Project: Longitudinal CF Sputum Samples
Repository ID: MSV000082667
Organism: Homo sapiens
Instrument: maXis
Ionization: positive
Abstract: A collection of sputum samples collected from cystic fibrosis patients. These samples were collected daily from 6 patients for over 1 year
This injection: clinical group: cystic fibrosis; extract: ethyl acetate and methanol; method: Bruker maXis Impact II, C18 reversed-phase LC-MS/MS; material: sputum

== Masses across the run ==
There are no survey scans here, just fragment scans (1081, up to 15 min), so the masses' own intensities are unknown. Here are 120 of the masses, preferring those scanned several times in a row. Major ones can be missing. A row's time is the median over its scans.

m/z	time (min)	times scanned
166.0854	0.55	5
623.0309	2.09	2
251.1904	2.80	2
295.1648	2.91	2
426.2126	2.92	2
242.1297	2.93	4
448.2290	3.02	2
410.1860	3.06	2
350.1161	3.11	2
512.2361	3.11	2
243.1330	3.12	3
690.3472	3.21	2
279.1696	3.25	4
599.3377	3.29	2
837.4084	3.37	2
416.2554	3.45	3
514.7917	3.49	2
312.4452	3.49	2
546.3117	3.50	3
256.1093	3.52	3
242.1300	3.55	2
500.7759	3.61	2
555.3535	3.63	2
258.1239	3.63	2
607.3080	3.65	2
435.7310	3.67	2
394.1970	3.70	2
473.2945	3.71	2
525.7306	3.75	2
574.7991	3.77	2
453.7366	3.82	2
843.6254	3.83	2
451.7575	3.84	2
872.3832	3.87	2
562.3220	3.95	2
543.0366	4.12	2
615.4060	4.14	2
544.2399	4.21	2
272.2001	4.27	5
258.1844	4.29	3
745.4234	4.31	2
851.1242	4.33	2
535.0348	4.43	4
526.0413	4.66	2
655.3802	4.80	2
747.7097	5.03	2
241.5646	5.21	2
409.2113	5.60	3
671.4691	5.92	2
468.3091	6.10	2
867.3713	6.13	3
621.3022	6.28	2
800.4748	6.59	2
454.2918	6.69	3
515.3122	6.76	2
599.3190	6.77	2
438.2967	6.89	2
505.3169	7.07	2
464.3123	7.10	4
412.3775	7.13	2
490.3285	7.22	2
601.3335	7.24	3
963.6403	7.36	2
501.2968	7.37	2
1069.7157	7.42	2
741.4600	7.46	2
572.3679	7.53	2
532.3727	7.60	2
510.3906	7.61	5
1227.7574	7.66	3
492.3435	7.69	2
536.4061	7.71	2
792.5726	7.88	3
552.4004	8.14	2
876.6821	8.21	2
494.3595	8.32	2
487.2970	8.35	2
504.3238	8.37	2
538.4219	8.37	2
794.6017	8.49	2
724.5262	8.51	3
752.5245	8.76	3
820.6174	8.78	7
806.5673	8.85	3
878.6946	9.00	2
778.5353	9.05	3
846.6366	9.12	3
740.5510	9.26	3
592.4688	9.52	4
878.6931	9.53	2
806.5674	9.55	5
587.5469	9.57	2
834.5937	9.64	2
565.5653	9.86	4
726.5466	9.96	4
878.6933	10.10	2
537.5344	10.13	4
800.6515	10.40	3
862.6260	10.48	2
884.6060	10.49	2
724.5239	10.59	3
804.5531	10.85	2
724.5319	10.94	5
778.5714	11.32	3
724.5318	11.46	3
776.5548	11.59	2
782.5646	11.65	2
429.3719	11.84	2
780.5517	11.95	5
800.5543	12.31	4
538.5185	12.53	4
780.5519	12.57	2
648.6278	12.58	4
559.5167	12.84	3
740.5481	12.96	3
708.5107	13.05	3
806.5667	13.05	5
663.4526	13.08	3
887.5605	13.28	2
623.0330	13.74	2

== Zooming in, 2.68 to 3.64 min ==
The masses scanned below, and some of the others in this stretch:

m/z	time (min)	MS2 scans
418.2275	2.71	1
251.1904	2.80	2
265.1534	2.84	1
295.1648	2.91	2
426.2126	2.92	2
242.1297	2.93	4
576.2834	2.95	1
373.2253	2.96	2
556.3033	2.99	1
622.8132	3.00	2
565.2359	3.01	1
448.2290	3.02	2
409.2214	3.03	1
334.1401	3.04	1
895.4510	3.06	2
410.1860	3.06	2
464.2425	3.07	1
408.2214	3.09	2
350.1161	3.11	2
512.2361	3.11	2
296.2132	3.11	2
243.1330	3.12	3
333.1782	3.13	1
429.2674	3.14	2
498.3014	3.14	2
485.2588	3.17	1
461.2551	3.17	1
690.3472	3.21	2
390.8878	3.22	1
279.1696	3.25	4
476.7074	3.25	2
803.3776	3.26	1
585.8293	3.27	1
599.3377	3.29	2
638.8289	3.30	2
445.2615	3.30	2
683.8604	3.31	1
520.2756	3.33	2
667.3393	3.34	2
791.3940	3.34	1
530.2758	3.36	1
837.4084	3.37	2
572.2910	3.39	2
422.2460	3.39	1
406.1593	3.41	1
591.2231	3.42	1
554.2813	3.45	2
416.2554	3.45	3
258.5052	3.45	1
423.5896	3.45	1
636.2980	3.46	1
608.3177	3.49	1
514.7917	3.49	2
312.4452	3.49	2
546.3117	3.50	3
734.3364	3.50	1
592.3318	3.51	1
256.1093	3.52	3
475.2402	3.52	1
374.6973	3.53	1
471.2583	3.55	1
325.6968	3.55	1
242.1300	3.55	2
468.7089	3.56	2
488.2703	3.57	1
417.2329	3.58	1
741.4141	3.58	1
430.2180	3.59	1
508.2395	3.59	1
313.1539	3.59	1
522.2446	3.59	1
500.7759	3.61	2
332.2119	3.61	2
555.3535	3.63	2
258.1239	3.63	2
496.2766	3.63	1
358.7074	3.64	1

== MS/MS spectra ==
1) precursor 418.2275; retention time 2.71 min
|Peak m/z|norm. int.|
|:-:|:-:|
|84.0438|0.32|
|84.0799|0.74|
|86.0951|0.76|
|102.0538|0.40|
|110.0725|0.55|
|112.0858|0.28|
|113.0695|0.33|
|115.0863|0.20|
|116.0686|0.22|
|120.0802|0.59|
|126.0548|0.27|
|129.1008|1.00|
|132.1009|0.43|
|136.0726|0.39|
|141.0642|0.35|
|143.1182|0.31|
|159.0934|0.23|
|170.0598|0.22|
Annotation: Tentative composition C17H32N5O7+. The call may need more than this one scan. Confidence 0.54.
Fragment ions:
- 84.0438 = C4H6NO+
- 84.0799 = C5H10N+
- 86.0951 = C5H12N+
- 102.0538 = C4H8NO2+
- 112.0858 = C5H10N3+
- 113.0695 = C5H9N2O+
- 115.0863 = C5H11N2O+
- 120.0802 = C8H10N+
- 126.0548 = C6H8NO2+
- 129.1008 = C6H13N2O+
- 132.1009 = C6H14NO2+
- 141.0642 = C6H9N2O2+
- 170.0598 = C11H8NO+

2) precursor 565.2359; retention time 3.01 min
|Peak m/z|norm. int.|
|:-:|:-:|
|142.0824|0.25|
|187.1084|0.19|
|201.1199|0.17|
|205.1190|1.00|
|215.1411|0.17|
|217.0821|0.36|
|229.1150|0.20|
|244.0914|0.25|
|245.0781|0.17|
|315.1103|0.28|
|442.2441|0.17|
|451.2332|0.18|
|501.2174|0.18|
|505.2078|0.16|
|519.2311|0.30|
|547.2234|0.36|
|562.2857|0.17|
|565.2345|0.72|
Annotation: Precursor loses H2O to 547.2234, CH2O2 + H2O to 501.2174.

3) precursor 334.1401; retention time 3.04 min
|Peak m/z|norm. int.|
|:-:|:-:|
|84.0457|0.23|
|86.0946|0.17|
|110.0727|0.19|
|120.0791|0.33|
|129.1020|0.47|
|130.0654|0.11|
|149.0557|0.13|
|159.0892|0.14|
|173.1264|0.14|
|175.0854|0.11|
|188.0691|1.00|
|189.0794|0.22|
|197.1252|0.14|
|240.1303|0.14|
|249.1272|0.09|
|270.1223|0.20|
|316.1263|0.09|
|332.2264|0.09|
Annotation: Precursor loses CH2O2 + H2O to 270.1223. Low-mass fragments fit 129.1020 C6H13N2O+.

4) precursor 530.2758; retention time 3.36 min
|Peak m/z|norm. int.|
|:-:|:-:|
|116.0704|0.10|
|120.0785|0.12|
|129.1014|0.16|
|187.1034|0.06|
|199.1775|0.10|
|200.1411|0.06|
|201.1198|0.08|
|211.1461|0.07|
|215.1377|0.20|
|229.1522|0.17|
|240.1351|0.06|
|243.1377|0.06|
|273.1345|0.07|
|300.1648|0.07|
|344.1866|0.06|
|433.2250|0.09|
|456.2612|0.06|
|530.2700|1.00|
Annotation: Low-mass fragments fit 129.1014 C6H13N2O+, 116.0704 C5H10NO2+.

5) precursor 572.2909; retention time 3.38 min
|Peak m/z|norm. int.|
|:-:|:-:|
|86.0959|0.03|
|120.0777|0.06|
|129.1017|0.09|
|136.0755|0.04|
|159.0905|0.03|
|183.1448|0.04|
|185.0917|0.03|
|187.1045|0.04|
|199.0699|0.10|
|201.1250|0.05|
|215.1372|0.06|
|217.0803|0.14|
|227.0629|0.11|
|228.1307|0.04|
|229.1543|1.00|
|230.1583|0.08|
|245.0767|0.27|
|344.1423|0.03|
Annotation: Likely formula C25H41N5O10 ([M+H]+, ion C25H42N5O10+).

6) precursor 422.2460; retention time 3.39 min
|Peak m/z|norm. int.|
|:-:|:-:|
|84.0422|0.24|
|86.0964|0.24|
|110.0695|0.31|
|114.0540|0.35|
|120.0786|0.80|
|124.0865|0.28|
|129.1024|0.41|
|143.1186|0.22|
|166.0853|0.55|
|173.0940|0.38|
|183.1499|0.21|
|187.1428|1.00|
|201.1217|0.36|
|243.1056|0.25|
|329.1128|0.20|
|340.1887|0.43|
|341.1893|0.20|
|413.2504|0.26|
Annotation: Low-mass fragments fit 114.0540 C5H8NO2+, 86.0964 C5H12N+. Possible markers: 86.0964 (leucine or isoleucine immonium).

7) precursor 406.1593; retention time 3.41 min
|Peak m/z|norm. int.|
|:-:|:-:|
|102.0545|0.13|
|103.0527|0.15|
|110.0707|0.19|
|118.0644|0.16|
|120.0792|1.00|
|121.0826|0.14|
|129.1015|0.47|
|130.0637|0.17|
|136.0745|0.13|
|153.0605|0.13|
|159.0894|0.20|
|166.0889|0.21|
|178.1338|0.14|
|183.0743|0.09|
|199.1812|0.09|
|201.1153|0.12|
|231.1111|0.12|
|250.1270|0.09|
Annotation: Low-mass fragments fit 130.0637 C9H8N+, 129.1015 C6H13N2O+, 118.0644 C8H8N+, 110.0707 C5H8N3+, 102.0545 C4H8NO2+. Possible markers: 130.0637 (indole methylene), 110.0707 (histidine immonium).

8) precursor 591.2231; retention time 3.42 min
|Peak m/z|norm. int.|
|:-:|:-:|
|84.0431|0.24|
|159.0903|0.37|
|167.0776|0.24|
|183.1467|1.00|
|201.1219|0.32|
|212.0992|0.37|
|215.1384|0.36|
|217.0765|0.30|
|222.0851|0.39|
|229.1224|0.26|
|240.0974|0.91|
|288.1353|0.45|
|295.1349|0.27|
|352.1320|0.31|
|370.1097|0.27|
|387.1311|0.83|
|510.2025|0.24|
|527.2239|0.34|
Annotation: Low-mass fragments fit 159.0903 C10H11N2+. Possible markers: 159.0903 (tryptophan immonium).

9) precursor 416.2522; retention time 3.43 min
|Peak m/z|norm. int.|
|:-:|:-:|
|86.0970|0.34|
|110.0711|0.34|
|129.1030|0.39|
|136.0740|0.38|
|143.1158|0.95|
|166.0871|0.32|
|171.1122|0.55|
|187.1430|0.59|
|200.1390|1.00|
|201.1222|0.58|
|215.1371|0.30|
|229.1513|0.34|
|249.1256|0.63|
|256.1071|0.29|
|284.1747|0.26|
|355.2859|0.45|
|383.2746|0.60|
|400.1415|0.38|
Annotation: Unassigned.

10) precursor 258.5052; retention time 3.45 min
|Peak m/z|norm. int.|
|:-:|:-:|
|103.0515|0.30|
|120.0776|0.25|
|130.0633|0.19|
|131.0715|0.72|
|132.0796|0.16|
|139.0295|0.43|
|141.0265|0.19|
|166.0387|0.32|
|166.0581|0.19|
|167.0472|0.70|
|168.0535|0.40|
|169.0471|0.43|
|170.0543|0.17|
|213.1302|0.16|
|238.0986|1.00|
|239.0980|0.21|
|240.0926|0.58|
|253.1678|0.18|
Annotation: Unknown.

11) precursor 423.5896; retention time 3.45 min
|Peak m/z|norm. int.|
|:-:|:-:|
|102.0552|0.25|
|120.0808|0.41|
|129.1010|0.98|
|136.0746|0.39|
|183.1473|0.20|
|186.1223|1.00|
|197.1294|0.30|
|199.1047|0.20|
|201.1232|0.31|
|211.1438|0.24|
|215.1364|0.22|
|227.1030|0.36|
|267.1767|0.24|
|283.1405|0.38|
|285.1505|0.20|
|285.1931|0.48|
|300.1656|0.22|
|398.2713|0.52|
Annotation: Low-mass fragments fit 136.0746 C8H10NO+. Possible markers: 136.0746 (tyrosine immonium).

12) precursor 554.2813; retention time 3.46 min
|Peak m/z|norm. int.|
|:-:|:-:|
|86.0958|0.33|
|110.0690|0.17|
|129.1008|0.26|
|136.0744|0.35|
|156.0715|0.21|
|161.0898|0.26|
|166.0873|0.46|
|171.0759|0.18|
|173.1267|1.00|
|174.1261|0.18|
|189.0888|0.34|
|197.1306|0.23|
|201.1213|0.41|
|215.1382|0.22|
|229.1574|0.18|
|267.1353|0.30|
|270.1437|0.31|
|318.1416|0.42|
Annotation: Likely formula C25H39N5O9 ([M+H]+, ion C25H40N5O9+). Confidence 0.77.
Fragment ions:
- 86.0958 = C5H12N+
- 129.1008 = C6H13N2O+
- 136.0744 = C8H10NO+
- 171.0759 = C7H11N2O3+
- 173.1267 = C8H17N2O2+
- 174.1261 = C12H16N+
- 189.0888 = C10H11N3O+•
- 197.1306 = C15H17+
- 201.1213 = C9H17N2O3+
- 215.1382 = C10H19N2O3+
- 229.1574 = C16H21O+
- 267.1353 = C18H19O2+
- 270.1437 = C12H20N3O4+
- 318.1416 = C16H20N3O4+

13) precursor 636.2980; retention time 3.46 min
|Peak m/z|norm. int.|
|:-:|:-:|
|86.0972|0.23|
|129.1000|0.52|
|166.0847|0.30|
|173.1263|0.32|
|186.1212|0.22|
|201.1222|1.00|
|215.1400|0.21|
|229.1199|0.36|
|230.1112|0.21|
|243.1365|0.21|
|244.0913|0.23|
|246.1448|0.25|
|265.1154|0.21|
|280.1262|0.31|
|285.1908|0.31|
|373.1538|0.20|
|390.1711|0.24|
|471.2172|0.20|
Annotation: Tentative composition C28H42N7O10+. A better scan would help confirm this. Confidence 0.72.
Fragment ions:
- 166.0847 = C9H12NO2+
- 201.1222 = C9H17N2O3+
- 215.1400 = C13H17N3+•
- 230.1112 = C9H16N3O4+
- 243.1365 = C16H19O2+
- 244.0913 = C9H14N3O5+
- 246.1448 = C11H16N7+
- 265.1154 = C11H15N5O3+•
- 285.1908 = C13H25N4O3+
- 373.1538 = C11H25N4O10+
- 390.1711 = C13H24N7O7+
- 471.2172 = C19H31N6O8+

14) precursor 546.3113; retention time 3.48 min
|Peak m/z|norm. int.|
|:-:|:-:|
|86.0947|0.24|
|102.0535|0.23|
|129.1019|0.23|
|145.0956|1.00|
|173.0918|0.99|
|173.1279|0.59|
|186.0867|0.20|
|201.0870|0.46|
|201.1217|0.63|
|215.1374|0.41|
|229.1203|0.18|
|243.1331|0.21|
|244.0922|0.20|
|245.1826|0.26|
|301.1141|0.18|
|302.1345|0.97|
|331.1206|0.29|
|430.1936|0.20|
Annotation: Tentative composition C24H44N5O9+. Confidence 0.65.
Fragment ions:
- 102.0535 = C4H8NO2+
- 129.1019 = C6H13N2O+
- 145.0956 = C6H13N2O2+
- 173.0918 = C7H13N2O3+
- 173.1279 = C8H17N2O2+
- 186.0867 = C7H12N3O3+
- 201.1217 = C9H17N2O3+
- 215.1374 = C10H19N2O3+
- 229.1203 = C15H17O2+
- 243.1331 = C11H19N2O4+
- 301.1141 = C13H19NO7+•
- 302.1345 = C14H22O7+•
- 430.1936 = C19H30N2O9+•

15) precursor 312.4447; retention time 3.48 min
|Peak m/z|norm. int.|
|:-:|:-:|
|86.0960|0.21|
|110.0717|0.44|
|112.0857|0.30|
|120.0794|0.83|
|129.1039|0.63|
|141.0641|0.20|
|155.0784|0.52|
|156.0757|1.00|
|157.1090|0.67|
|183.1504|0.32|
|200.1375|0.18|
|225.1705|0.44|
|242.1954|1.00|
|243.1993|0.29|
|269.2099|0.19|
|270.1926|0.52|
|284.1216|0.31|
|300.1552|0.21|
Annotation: Low-mass fragments fit 112.0857 C5H10N3+, 86.0960 C5H12N+. Possible markers: 86.0960 (leucine or isoleucine immonium).

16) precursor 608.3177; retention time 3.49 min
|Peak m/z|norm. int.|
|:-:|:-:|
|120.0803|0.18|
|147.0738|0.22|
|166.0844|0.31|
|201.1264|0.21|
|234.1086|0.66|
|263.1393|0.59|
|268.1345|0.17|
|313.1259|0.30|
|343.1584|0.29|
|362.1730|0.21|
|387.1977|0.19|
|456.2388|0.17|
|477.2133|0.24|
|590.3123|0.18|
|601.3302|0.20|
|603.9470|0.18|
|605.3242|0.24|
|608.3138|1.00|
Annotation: Low-mass fragments fit 120.0803 C8H10N+. Possible markers: 120.0803 (phenylalanine immonium).

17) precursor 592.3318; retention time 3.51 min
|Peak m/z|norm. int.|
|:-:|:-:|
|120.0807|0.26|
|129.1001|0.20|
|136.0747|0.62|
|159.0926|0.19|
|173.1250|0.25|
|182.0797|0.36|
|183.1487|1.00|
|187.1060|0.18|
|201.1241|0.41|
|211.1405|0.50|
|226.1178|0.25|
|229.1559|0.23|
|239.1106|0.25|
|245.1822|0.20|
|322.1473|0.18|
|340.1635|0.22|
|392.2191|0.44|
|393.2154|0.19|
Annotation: Low-mass fragments fit 136.0747 C8H10NO+. Possible markers: 136.0747 (tyrosine immonium).

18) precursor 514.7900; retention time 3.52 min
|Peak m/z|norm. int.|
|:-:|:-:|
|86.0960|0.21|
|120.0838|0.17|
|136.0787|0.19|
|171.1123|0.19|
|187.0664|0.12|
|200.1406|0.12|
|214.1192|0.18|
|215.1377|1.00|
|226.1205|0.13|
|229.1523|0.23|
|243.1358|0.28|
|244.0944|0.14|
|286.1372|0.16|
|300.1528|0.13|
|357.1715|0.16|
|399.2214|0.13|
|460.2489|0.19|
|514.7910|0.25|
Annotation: Low-mass fragments fit 86.0960 C5H12N+. Possible markers: 86.0960 (leucine or isoleucine immonium).

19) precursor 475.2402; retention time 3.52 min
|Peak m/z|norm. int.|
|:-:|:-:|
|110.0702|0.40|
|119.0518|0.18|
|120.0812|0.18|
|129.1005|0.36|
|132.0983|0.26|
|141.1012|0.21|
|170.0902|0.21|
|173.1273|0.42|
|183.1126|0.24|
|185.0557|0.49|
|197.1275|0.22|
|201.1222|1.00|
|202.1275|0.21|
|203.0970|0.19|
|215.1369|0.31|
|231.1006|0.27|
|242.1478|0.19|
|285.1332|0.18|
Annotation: Low-mass fragments fit 173.1273 C8H17N2O2+, 141.1012 C7H13N2O+, 110.0702 C5H8N3+. Possible markers: 110.0702 (histidine immonium).

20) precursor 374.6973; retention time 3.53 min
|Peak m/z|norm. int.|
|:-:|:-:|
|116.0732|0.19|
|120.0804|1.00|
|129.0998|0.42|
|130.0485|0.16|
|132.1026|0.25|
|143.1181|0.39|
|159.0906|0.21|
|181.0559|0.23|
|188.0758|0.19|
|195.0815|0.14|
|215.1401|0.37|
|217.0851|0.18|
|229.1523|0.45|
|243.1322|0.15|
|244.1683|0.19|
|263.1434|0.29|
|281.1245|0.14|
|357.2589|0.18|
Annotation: Low-mass fragments fit 159.0906 C10H11N2+, 130.0485 C5H8NO3+, 120.0804 C8H10N+. Possible markers: 159.0906 (tryptophan immonium), 120.0804 (phenylalanine immonium).

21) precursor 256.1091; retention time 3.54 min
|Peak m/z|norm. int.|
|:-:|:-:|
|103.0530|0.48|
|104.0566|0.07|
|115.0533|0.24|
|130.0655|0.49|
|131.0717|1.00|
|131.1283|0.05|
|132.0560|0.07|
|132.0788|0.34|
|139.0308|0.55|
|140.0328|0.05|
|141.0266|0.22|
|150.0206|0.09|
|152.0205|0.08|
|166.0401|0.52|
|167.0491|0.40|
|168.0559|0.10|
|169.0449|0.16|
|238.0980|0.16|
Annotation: Likely Radafaxine, CC1NC(C)(C)COC1(O)c1cccc(Cl)c1 (C13H18ClNO2, [M+H]+). Confidence 0.74.
Ranked candidates for C13H18ClNO2 [M+H]+:
- Radafaxine, CC1NC(C)(C)COC1(O)c1cccc(Cl)c1 0.74
- hydroxybupropion, CC(NC(C)(C)CO)C(=O)c1cccc(Cl)c1 0.12
- 2-(4-chlorophenyl)-3,5,5-trimethylmorpholin-2-ol, CC1NC(C)(C)COC1(O)c1ccc(Cl)cc1 0.04
- none of these 0.10
Fragment ions:
- 103.0530 = C8H7+
- 115.0533 = C9H7+
- 131.0717 = C9H9N+•
- 132.0560 = C6H11ClN+
- 139.0308 = C8H8Cl+
- 166.0401 = C9H9ClN+ (loss of C4H10O2)
- 167.0491 = C9H10ClN+•
- 168.0559 = C9H11ClN+ (loss of C4H8O2)
- 238.0980 = C13H17ClNO+ (loss of H2O)

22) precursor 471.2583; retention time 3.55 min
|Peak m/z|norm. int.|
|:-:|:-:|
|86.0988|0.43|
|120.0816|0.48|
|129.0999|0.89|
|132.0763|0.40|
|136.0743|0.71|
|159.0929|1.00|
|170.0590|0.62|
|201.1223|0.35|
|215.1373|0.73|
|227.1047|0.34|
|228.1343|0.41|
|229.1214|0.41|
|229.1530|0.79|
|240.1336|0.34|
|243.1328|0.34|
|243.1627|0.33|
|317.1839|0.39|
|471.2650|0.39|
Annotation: No confident match or formula.

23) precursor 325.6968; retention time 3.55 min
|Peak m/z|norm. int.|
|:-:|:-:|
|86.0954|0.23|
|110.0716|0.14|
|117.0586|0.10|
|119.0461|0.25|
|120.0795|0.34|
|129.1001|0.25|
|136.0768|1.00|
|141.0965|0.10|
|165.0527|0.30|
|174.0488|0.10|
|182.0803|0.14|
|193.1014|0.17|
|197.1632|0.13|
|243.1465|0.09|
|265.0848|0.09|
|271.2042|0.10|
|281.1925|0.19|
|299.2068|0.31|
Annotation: Low-mass fragments fit 120.0795 C8H10N+, 86.0954 C5H12N+. Possible markers: 120.0795 (phenylalanine immonium), 86.0954 (leucine or isoleucine immonium).

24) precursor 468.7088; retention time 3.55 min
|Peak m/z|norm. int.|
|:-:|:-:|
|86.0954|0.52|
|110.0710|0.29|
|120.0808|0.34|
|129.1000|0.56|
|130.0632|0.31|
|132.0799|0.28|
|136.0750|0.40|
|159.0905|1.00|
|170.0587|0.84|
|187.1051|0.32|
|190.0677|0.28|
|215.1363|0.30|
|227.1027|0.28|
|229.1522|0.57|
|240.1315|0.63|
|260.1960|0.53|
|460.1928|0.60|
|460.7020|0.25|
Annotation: Low-mass fragments fit 159.0905 C10H11N2+, 136.0750 C8H10NO+, 132.0799 C9H10N+, 86.0954 C5H12N+. Possible markers: 159.0905 (tryptophan immonium), 136.0750 (tyrosine immonium), 86.0954 (leucine or isoleucine immonium).

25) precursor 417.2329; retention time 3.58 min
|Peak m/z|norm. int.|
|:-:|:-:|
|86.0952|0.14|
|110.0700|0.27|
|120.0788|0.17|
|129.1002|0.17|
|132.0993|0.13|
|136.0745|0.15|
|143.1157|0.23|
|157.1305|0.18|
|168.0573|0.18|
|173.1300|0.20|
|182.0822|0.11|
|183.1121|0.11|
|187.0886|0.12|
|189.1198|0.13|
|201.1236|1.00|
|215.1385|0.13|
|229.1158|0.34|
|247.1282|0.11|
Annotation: Low-mass fragments fit 110.0700 C5H8N3+, 86.0952 C5H12N+. Possible markers: 110.0700 (histidine immonium).

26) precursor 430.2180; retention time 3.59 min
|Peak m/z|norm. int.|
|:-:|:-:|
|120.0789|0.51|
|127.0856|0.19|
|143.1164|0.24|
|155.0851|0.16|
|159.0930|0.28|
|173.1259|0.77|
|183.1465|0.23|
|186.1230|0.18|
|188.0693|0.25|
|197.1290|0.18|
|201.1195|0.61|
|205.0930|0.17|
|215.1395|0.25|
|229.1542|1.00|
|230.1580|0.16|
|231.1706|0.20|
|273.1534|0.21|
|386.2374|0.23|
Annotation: Low-mass fragments fit 155.0851 C12H11+, 127.0856 C6H11N2O+.

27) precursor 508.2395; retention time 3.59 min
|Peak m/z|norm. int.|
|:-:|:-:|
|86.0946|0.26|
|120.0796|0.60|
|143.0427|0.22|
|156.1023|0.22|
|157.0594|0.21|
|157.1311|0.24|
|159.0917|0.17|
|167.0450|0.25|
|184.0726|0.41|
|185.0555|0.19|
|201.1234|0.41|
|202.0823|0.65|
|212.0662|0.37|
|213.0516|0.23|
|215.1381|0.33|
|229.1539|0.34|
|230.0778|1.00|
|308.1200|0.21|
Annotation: Low-mass fragments fit 157.0594 C6H9N2O3+, 120.0796 C8H10N+. Possible markers: 120.0796 (phenylalanine immonium).

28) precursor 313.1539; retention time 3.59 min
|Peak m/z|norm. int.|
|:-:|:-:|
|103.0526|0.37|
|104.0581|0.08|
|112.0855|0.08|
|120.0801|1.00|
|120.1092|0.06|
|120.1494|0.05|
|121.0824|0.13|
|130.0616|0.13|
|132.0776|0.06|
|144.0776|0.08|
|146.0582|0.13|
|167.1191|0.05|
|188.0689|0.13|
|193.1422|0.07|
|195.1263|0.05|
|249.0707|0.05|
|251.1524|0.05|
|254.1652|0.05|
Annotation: Tentatively Phe-Phe, NC(Cc1ccccc1)C(=O)NC(Cc1ccccc1)C(=O)O or a related isomer (C18H20N2O3, [M+H]+). Confidence 0.56.
Fragment ions:
- 103.0526 = C8H7+
- 120.0801 = C8H10N+
- 146.0582 = C9H8NO+
- 188.0689 = C11H10NO2+
- 251.1524 = C17H19N2+ (loss of CH2O3)

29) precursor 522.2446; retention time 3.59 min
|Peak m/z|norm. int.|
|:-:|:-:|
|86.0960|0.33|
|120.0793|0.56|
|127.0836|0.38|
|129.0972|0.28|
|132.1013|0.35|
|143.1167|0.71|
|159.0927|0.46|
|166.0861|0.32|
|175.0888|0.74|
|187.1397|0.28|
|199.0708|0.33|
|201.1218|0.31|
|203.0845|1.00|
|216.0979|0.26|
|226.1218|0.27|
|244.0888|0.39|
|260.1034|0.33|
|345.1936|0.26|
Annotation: Low-mass fragments fit 143.1167 C7H15N2O+, 132.1013 C6H14NO2+, 120.0793 C8H10N+, 86.0960 C5H12N+. Possible markers: 120.0793 (phenylalanine immonium), 86.0960 (leucine or isoleucine immonium).

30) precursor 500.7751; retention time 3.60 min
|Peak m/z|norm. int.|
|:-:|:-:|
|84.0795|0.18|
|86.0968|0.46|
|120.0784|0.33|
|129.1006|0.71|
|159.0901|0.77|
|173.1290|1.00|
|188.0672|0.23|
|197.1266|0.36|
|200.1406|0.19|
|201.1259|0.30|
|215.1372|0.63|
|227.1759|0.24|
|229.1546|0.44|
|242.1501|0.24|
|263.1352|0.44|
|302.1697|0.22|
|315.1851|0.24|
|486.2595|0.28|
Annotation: Low-mass fragments fit 159.0901 C10H11N2+, 84.0795 C5H10N+. Possible markers: 159.0901 (tryptophan immonium), 84.0795 (lysine or pipecolate immonium).

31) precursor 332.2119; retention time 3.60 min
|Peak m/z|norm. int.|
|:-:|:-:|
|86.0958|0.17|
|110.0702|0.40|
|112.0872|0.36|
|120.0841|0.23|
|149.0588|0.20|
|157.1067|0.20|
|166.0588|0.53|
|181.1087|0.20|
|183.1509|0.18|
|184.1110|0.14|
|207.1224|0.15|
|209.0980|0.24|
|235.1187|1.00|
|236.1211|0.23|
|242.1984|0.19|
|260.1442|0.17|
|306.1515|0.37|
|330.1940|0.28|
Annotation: Low-mass fragments fit 110.0702 C5H8N3+, 86.0958 C5H12N+. Possible markers: 110.0702 (histidine immonium), 86.0958 (leucine or isoleucine immonium).

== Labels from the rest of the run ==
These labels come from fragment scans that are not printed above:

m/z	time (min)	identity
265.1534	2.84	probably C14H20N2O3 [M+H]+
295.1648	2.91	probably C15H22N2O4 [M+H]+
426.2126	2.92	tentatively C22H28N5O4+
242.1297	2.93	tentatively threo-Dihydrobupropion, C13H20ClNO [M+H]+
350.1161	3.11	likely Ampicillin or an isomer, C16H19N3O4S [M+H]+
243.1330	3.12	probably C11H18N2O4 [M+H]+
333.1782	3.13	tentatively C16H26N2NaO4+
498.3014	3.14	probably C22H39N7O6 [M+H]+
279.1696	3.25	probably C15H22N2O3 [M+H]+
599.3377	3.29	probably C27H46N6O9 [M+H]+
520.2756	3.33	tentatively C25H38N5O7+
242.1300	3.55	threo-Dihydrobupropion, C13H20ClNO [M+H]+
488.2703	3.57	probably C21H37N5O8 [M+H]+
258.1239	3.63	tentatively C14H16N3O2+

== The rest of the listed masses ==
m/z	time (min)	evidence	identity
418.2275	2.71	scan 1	tentatively C17H32N5O7+
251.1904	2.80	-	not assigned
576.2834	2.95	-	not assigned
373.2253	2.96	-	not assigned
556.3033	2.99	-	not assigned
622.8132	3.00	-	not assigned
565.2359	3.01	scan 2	not assigned
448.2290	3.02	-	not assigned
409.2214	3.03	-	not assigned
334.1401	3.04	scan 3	not assigned
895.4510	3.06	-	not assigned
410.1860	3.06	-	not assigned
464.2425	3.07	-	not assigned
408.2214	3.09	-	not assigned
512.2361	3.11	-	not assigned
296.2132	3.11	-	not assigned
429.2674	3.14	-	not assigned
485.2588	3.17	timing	probably [2M+H]+ of the molecule that gives 243.1330 (C11H18N2O4)
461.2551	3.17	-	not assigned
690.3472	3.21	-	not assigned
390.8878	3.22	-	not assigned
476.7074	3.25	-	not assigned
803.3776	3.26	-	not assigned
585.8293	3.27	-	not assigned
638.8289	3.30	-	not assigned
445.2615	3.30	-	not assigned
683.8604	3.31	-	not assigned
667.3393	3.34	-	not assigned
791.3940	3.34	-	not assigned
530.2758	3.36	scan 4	not assigned
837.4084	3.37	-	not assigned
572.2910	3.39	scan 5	probably C25H41N5O10 [M+H]+
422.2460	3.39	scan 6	not assigned
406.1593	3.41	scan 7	not assigned
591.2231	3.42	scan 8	not assigned
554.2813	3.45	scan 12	probably C25H39N5O9 [M+H]+
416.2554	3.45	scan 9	not assigned
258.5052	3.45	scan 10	not assigned
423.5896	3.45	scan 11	not assigned
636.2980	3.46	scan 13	tentatively C28H42N7O10+
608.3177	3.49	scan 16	not assigned
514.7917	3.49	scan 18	not assigned
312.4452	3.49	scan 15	not assigned
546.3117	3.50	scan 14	tentatively C24H44N5O9+
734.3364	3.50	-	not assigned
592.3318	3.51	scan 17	not assigned
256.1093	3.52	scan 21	likely Radafaxine, C13H18ClNO2 [M+H]+
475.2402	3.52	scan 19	not assigned
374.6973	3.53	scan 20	not assigned
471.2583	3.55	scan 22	not assigned
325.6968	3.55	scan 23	not assigned
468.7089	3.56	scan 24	not assigned
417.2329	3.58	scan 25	not assigned
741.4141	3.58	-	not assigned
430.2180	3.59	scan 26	not assigned
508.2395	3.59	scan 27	not assigned
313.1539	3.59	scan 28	tentatively Phe-Phe or an isomer, C18H20N2O3 [M+H]+
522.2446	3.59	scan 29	not assigned
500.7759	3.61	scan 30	not assigned
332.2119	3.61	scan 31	not assigned
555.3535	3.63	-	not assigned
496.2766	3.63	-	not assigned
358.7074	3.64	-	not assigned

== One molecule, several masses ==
- At 3.12 min, 2 masses probably come from one molecule, C11H18N2O4: 243.1330 [M+H]+ and 485.2588 [2M+H]+.